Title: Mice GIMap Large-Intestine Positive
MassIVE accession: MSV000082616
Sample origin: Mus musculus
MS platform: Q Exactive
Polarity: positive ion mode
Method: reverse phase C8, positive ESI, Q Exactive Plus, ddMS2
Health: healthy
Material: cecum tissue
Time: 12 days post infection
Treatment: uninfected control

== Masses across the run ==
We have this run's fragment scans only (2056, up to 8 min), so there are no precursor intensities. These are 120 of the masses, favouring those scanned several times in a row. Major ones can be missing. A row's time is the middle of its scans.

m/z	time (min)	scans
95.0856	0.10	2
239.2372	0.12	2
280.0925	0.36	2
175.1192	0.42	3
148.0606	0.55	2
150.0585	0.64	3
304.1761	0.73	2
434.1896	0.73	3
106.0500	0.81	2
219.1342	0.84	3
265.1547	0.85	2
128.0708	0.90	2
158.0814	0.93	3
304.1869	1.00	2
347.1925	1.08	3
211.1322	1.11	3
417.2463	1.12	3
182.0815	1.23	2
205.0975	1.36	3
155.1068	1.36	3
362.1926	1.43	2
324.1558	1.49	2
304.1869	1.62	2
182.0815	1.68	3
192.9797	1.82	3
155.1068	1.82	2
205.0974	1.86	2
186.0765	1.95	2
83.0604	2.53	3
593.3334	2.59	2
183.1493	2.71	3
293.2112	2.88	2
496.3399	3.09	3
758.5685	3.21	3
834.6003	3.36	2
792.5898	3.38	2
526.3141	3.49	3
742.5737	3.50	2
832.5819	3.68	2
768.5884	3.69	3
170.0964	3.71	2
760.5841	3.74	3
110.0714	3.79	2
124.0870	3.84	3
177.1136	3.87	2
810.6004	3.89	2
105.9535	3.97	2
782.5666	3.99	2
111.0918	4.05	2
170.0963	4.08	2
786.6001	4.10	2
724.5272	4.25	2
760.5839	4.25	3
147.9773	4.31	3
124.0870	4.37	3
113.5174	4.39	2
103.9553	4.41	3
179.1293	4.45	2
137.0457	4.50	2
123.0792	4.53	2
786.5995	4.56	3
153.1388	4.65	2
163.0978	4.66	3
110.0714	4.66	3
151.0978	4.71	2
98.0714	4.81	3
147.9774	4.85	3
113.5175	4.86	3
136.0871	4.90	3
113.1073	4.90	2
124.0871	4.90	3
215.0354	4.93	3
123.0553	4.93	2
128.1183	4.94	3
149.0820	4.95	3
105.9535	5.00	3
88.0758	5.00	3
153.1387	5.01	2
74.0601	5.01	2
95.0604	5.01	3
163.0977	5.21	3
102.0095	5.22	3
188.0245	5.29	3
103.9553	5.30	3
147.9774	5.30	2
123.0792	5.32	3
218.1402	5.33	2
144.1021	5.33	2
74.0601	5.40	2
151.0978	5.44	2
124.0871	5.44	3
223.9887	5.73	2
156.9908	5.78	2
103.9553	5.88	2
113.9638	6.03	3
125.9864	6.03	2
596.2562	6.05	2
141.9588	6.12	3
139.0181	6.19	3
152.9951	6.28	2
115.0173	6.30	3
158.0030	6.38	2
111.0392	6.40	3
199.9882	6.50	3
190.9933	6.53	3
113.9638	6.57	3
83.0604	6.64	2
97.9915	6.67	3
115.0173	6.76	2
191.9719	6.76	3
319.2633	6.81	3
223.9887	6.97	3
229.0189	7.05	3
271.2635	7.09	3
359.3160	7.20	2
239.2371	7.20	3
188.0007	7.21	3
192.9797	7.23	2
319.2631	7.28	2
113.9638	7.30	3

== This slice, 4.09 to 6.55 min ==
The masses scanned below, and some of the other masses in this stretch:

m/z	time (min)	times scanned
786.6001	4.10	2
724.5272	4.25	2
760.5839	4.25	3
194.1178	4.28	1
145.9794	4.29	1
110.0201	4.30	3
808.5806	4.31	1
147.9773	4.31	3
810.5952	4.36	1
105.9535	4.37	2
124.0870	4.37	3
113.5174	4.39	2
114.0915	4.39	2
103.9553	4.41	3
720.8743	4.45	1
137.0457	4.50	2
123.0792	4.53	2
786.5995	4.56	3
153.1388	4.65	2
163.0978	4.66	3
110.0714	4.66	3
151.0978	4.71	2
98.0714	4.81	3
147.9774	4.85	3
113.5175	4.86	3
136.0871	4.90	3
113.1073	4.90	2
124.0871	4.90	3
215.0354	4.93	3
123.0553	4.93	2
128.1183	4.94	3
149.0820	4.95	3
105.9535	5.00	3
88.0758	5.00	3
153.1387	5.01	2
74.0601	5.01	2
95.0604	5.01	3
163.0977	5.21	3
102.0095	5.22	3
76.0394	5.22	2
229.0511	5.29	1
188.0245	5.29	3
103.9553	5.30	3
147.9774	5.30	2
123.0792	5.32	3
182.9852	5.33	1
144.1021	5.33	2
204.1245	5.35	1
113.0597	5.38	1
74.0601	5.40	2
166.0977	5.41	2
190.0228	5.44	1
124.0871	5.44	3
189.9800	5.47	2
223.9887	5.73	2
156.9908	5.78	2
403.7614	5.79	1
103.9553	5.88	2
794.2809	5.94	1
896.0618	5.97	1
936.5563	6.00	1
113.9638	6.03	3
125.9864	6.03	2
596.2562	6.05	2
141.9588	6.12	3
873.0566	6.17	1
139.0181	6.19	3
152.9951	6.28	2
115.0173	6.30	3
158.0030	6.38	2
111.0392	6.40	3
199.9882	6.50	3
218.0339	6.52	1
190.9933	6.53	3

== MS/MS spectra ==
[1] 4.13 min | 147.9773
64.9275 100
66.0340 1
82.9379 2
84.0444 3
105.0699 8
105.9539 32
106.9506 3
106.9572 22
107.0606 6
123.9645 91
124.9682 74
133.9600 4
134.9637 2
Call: Reads as inorganic or metal-containing ion.

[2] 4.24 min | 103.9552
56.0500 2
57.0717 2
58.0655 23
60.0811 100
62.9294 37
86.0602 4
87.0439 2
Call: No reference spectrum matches. No confident formula.

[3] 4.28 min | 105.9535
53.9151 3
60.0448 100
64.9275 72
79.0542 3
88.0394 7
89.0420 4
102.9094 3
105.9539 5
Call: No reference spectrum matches. No confident formula.

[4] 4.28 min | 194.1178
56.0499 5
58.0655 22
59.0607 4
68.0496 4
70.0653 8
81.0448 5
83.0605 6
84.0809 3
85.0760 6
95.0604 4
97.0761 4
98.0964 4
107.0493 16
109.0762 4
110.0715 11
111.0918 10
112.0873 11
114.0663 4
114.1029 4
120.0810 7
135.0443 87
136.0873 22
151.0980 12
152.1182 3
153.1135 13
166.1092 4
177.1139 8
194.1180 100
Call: C11H16NO2+; most likely C11H15NO2 as [M+H]+. No structure assigned.
Fragment ions:
  56.0499 = C3H6N+
  58.0655 = C3H8N+
  68.0496 = C4H6N+
  70.0653 = C4H8N+
  98.0964 = C6H12N+
  107.0493 = C7H7O+
  120.0810 = C8H10N+
  135.0443 = C8H7O2+
  194.1180 = C11H16NO2+ (precursor)
Chance of each structure for C11H15NO2 [M+H]+:
  0.09 Butyl 4-aminobenzoate, CCCCOC(=O)c1ccc(N)cc1
  0.03 CNC(C)Cc1cccc(C(=O)O)c1 (in silico)
  0.88 not listed

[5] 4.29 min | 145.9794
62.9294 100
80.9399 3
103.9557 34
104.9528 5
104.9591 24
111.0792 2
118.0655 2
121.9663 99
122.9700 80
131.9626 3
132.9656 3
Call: Reads as inorganic or metal-containing ion.

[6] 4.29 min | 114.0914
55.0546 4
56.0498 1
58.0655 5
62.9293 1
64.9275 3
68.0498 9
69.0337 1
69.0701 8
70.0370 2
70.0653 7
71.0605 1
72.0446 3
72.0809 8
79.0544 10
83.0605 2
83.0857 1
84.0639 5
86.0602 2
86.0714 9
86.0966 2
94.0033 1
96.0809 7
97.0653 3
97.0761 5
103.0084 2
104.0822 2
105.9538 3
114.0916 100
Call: C6H12NO+; most likely C6H11NO as [M+H]+. No structure assigned.
Fragment ions:
  55.0546 = C4H7+
  56.0498 = C3H6N+
  58.0655 = C3H8N+
  68.0498 = C4H6N+
  69.0337 = C4H5O+
  69.0701 = C5H9+
  70.0653 = C4H8N+
  72.0446 = C3H6NO+
  72.0809 = C4H10N+
  79.0544 = C6H7+
  86.0602 = C4H8NO+
  86.0966 = C5H12N+
  96.0809 = C6H10N+
  97.0653 = C6H9O+
  114.0916 = C6H12NO+ (precursor)
Chance of each structure:
  0.11 Caprolactam, OC1=NCCCCC1 as [M+H]+
  0.09 Leucine, CC(C)CC(N)C(=O)O as [M+H-H2O]+
  0.80 not listed

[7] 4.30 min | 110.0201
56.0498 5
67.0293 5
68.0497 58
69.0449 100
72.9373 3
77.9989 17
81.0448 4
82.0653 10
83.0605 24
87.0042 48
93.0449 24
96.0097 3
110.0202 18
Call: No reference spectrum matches. No confident formula.

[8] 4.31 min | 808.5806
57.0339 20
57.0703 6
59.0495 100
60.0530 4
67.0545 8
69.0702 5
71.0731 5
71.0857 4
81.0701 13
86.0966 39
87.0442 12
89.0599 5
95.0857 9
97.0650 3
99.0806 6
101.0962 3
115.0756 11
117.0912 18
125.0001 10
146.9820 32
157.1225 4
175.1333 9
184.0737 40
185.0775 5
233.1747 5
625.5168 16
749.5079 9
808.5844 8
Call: Tentatively the lipid PC 36:2 (C44H84NO8P, [M+Na]+). This ion alone may not settle the call.
Fragment ions:
  57.0339 = C3H5O+
  57.0703 = C4H9+
  59.0495 = C3H7O+
  67.0545 = C5H7+
  69.0702 = C5H9+
  71.0857 = C5H11+
  81.0701 = C6H9+
  86.0966 = C5H12N+
  87.0442 = C4H7O2+
  95.0857 = C7H11+
  99.0806 = C6H11O+
  115.0756 = C6H11O2+
  117.0912 = C6H13O2+
  146.9820 = C2H5NaO4P+
  157.1225 = C9H17O2+
  175.1333 = C9H19O3+
  233.1747 = C12H25O4+
  749.5079 = C41H75NaO8P+
  808.5844 = C44H84NNaO8P+ (precursor)

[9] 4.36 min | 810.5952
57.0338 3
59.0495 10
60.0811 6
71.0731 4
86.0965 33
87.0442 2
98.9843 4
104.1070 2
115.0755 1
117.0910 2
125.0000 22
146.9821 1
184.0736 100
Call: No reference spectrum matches. No confident formula. Small ions: 86.0965 C5H12N+, 60.0811 C3H10N+, 59.0495 C3H7O+.

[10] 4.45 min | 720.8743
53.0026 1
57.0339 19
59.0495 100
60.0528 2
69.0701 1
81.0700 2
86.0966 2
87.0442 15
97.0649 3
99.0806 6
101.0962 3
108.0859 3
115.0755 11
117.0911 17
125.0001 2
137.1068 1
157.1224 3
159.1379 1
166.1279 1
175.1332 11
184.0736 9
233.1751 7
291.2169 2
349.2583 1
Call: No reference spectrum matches. No confident formula. Small ions: 117.0911 C6H13O2+, 115.0755 C6H11O2+, 99.0806 C6H11O+, 87.0442 C4H7O2+, 59.0495 C3H7O+, 57.0339 C3H5O+.

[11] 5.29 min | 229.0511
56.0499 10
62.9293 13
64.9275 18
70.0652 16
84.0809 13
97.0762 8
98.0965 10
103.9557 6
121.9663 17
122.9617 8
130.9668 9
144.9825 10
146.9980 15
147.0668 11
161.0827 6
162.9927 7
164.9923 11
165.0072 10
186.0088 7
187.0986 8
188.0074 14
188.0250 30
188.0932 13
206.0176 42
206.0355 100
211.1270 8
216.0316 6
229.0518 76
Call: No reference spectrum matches. No confident formula. Small ions: 56.0499 C3H6N+.

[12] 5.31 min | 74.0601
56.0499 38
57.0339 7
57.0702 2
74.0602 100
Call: [M+H]+ of C3H7NO; best candidate, uncertain: Aminoacetone, CC(=O)CN.
Fragment ions:
  56.0499 = C3H6N+
  57.0339 = C3H5O+
  74.0602 = C3H8NO+ (precursor)
Chance of each structure for C3H7NO [M+H]+:
  0.52 Aminoacetone, CC(=O)CN
  0.48 not listed

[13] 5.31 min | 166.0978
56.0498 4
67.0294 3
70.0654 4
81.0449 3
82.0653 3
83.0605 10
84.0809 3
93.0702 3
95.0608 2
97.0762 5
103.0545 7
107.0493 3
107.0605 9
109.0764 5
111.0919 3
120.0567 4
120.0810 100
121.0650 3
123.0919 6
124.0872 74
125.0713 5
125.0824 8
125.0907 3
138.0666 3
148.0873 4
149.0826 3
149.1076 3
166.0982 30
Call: C8H12N3O+; most likely C8H11N3O as [M+H]+. No structure assigned.

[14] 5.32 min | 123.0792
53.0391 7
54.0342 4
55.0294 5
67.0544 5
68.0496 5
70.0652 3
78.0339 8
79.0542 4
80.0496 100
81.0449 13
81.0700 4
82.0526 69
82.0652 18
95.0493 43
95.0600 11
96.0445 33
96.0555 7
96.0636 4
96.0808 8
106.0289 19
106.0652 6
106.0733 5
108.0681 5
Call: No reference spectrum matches. No confident formula. Small ions: 95.0600 C5H7N2+, 95.0493 C6H7O+, 82.0652 C5H8N+, 81.0449 C4H5N2+, 80.0496 C5H6N+, 78.0339 C5H4N+, 53.0391 C4H5+.

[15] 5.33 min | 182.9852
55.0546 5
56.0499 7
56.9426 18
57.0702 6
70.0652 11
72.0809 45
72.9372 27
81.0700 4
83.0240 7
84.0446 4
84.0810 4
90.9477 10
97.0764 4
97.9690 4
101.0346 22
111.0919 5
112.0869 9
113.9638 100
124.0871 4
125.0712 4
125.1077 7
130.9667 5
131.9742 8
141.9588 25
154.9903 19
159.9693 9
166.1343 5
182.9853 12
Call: Reads as iron adduct ion (FeC5H7N2O2+).

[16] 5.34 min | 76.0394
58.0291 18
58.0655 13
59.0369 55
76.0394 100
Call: C2H6NO2+; most likely C2H5NO2 as [M+H]+. No structure assigned.
Fragment ions:
  58.0291 = C2H4NO+
  76.0394 = C2H6NO2+ (precursor)
Chance of each structure for C2H5NO2 [M+H]+:
  0.22 aci-nitroethane, CC=[N+]([O-])O
  0.11 Acetohydroxamic acid, CC(=O)NO
  0.04 N-hydroxy-N-methylformamide, CN(O)C=O
  0.03 N-methoxymethanimine oxide, C=[N+]([O-])OC
  0.60 not listed

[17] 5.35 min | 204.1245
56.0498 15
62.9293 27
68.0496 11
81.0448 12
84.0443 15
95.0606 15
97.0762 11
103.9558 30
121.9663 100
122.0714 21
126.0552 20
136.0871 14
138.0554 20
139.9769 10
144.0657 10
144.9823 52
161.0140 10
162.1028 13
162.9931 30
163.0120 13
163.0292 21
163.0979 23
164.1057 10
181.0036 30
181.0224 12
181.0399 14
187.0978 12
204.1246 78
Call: Best ion formula, uncertain: C10H14N5+. This scan alone may not settle the call. Some main peaks are unassigned, so the spectrum may be mixed.

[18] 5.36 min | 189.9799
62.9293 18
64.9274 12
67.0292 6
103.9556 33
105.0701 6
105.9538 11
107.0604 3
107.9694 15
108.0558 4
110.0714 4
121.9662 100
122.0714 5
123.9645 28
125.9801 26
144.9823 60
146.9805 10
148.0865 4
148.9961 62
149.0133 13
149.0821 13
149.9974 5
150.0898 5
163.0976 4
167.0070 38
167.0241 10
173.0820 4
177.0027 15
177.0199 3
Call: Reads as inorganic or metal-containing ion. This scan alone may not settle the call.

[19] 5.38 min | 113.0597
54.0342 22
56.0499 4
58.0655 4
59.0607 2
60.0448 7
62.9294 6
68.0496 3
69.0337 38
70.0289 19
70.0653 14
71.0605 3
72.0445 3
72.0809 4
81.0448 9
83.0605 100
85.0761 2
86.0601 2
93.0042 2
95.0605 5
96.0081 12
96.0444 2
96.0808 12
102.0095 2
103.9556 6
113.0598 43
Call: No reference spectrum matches. No confident formula. Small ions: 83.0605 C4H7N2+, 81.0448 C4H5N2+, 70.0289 C3H4NO+, 69.0337 C4H5O+, 54.0342 C3H4N+.

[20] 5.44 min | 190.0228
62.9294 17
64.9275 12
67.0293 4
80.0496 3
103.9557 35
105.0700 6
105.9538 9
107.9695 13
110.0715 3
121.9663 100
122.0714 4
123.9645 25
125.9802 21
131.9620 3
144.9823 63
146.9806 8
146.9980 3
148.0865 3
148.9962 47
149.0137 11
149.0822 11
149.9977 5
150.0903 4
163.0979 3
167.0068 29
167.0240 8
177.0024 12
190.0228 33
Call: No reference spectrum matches. No confident formula.

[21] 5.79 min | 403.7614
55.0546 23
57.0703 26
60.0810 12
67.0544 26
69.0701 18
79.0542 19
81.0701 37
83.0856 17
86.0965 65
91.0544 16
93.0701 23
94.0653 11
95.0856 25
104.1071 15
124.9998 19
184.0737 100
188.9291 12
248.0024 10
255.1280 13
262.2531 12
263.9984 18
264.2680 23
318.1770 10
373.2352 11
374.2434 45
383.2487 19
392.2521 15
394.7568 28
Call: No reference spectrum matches. No confident formula. Small ions: 104.1071 C5H14NO+, 95.0856 C7H11+, 94.0653 C6H8N+, 93.0701 C7H9+, 91.0544 C7H7+, 86.0965 C5H12N+, 83.0856 C6H11+, 81.0701 C6H9+, 79.0542 C6H7+, 69.0701 C5H9+, 67.0544 C5H7+, 60.0810 C3H10N+, 57.0703 C4H9+, 55.0546 C4H7+.

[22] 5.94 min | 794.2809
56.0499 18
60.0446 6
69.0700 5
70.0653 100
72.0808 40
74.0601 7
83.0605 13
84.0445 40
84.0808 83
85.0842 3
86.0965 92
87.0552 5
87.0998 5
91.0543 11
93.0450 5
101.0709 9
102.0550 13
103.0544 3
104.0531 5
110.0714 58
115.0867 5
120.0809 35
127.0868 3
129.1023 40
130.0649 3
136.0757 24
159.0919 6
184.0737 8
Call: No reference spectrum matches. No confident formula. Small ions: 159.0919 C10H11N2+, 136.0757 C8H10NO+, 129.1023 C6H13N2O+, 120.0809 C8H10N+, 115.0867 C5H11N2O+, 110.0714 C5H8N3+, 102.0550 C4H8NO2+, 101.0709 C4H9N2O+, 93.0450 C5H5N2+, 91.0543 C7H7+, 87.0552 C3H7N2O+, 86.0965 C5H12N+, 84.0808 C5H10N+, 84.0445 C4H6NO+, 83.0605 C4H7N2+, 74.0601 C3H8NO+, 72.0808 C4H10N+, 70.0653 C4H8N+, 69.0700 C5H9+, 60.0446 C2H6NO+, 56.0499 C3H6N+.

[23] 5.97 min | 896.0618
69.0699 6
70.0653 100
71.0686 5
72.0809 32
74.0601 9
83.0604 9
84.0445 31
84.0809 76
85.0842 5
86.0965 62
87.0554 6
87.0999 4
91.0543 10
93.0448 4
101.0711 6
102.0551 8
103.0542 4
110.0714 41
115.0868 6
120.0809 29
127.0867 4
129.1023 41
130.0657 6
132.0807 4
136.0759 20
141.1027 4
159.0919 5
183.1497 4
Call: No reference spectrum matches. No confident formula. Small ions: 159.0919 C10H11N2+, 136.0759 C8H10NO+, 130.0657 C9H8N+, 129.1023 C6H13N2O+, 120.0809 C8H10N+, 115.0868 C5H11N2O+, 110.0714 C5H8N3+, 102.0551 C4H8NO2+, 101.0711 C4H9N2O+, 91.0543 C7H7+, 87.0554 C3H7N2O+, 86.0965 C5H12N+, 84.0809 C5H10N+, 84.0445 C4H6NO+, 83.0604 C4H7N2+, 74.0601 C3H8NO+, 72.0809 C4H10N+, 70.0653 C4H8N+, 69.0699 C5H9+.

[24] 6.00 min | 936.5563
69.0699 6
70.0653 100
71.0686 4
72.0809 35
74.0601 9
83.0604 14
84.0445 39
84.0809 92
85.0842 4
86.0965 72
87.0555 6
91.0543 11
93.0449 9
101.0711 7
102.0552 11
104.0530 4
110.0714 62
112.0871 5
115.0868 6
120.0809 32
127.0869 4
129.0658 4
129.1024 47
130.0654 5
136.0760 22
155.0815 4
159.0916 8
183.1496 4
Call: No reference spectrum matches. No confident formula. Small ions: 159.0916 C10H11N2+, 136.0760 C8H10NO+, 129.1024 C6H13N2O+, 120.0809 C8H10N+, 115.0868 C5H11N2O+, 110.0714 C5H8N3+, 102.0552 C4H8NO2+, 101.0711 C4H9N2O+, 93.0449 C5H5N2+, 91.0543 C7H7+, 87.0555 C3H7N2O+, 86.0965 C5H12N+, 84.0809 C5H10N+, 84.0445 C4H6NO+, 83.0604 C4H7N2+, 74.0601 C3H8NO+, 72.0809 C4H10N+, 70.0653 C4H8N+, 69.0699 C5H9+.

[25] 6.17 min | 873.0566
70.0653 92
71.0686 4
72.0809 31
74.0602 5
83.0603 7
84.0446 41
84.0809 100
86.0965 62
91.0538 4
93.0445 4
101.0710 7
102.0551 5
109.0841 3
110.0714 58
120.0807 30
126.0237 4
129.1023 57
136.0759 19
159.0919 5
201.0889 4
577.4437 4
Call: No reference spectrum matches. No confident formula. Small ions: 159.0919 C10H11N2+, 136.0759 C8H10NO+, 129.1023 C6H13N2O+, 120.0807 C8H10N+, 110.0714 C5H8N3+, 101.0710 C4H9N2O+, 86.0965 C5H12N+, 84.0809 C5H10N+, 84.0446 C4H6NO+, 83.0603 C4H7N2+, 72.0809 C4H10N+, 70.0653 C4H8N+.

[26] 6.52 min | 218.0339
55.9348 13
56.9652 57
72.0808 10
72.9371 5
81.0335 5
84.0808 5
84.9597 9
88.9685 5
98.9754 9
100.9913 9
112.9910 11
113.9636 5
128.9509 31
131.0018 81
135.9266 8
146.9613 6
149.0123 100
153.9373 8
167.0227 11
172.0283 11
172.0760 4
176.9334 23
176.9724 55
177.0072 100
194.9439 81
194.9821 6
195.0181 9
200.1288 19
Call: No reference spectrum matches. No confident formula. Precursor loses CH2O2 to 172.0283.

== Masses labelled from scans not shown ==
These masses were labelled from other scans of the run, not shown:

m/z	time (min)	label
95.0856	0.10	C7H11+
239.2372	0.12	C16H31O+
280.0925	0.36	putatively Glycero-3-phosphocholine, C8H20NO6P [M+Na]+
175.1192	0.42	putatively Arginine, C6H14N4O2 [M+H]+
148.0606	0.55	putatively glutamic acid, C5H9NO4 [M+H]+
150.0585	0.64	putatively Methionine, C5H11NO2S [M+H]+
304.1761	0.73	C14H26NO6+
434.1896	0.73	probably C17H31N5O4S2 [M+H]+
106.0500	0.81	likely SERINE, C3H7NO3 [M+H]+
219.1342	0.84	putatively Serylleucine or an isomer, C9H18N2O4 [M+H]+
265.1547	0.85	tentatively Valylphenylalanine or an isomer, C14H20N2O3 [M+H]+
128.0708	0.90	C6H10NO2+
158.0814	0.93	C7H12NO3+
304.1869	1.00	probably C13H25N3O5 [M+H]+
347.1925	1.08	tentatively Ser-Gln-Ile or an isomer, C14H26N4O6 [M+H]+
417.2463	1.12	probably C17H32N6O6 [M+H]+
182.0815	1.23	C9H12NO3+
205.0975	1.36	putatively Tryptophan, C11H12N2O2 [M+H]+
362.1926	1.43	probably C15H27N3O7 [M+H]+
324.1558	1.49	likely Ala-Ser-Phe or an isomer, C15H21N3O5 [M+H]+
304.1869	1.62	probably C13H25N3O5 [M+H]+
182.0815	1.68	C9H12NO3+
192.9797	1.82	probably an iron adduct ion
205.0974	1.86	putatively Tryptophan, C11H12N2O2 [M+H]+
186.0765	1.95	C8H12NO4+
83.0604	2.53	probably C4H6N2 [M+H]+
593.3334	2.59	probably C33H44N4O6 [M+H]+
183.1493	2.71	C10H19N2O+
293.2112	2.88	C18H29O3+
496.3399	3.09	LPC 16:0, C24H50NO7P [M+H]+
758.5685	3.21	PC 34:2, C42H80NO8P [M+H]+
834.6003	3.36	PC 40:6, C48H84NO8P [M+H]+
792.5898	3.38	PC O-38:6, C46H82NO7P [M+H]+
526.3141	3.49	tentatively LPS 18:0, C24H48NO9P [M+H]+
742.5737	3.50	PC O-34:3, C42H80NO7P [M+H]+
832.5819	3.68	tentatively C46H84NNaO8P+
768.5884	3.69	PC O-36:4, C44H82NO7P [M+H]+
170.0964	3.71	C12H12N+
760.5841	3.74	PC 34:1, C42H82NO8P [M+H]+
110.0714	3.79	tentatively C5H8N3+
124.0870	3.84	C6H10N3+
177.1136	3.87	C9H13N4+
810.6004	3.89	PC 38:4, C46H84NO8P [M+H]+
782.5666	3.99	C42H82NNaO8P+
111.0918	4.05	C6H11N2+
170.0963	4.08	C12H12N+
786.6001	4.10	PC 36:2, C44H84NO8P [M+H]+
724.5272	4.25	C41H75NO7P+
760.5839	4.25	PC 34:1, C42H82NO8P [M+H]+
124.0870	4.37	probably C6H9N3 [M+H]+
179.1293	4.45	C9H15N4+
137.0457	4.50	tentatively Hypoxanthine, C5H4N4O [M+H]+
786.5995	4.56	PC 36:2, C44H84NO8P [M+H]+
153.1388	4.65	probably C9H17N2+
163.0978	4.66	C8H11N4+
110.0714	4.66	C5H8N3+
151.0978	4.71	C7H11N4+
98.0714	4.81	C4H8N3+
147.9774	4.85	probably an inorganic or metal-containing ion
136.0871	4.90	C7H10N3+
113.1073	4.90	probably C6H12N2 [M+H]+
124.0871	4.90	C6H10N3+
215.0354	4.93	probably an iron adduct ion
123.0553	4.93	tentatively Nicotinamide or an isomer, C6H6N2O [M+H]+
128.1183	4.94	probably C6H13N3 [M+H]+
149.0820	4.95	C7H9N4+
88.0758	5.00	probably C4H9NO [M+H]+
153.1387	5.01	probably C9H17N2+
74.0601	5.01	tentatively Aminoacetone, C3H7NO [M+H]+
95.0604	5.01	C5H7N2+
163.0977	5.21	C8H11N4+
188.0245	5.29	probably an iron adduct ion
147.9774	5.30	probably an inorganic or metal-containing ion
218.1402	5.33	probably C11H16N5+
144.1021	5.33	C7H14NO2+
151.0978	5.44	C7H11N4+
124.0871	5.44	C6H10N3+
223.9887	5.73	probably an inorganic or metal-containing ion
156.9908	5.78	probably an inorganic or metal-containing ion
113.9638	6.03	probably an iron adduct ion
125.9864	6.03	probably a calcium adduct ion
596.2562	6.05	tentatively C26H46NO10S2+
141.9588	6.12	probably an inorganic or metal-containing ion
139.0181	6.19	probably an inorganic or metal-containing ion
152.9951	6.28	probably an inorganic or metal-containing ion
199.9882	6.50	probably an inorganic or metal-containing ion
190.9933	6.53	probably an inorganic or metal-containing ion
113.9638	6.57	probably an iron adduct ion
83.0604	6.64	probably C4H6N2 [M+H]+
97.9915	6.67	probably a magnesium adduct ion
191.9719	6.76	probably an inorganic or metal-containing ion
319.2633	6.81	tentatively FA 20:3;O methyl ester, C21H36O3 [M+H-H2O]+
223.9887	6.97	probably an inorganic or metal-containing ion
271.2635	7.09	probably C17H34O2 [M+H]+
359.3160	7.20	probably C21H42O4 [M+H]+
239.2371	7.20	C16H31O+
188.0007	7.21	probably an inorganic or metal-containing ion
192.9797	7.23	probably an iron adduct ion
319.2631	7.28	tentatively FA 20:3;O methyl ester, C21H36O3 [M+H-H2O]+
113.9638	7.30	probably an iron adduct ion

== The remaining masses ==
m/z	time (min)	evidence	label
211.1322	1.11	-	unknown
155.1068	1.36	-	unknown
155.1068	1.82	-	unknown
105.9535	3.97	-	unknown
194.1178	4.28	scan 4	probably C11H15NO2 [M+H]+
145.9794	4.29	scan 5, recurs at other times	probably an inorganic or metal-containing ion (perhaps background, or a peak's tail)
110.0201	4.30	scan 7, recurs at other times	unknown (perhaps background, or a peak's tail)
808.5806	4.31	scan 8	tentatively PC 36:2, C44H84NO8P [M+Na]+
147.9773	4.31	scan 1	probably an inorganic or metal-containing ion
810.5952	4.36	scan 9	unknown
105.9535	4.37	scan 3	unknown
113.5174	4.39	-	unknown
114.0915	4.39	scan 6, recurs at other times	probably C6H11NO [M+H]+ (perhaps background, or a peak's tail)
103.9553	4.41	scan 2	unknown
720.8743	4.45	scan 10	unknown
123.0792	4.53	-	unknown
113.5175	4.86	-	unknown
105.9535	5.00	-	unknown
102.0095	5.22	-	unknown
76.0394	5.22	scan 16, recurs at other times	probably C2H5NO2 [M+H]+ (perhaps background, or a peak's tail)
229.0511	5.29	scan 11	unknown
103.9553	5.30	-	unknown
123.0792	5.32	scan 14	unknown
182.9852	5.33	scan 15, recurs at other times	probably an iron adduct ion (perhaps background, or a peak's tail)
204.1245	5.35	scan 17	tentatively C10H14N5+ (the spectrum may be mixed)
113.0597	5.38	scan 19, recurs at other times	unknown (perhaps background, or a peak's tail)
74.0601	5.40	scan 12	tentatively Aminoacetone, C3H7NO [M+H]+
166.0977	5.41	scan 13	probably C8H11N3O [M+H]+
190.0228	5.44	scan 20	unknown
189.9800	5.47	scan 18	probably an inorganic or metal-containing ion
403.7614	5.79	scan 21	unknown
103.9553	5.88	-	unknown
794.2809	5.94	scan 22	unknown
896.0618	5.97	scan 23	unknown
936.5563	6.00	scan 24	unknown
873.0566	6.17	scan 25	unknown
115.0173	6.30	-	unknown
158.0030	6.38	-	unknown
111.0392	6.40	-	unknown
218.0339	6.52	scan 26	unknown
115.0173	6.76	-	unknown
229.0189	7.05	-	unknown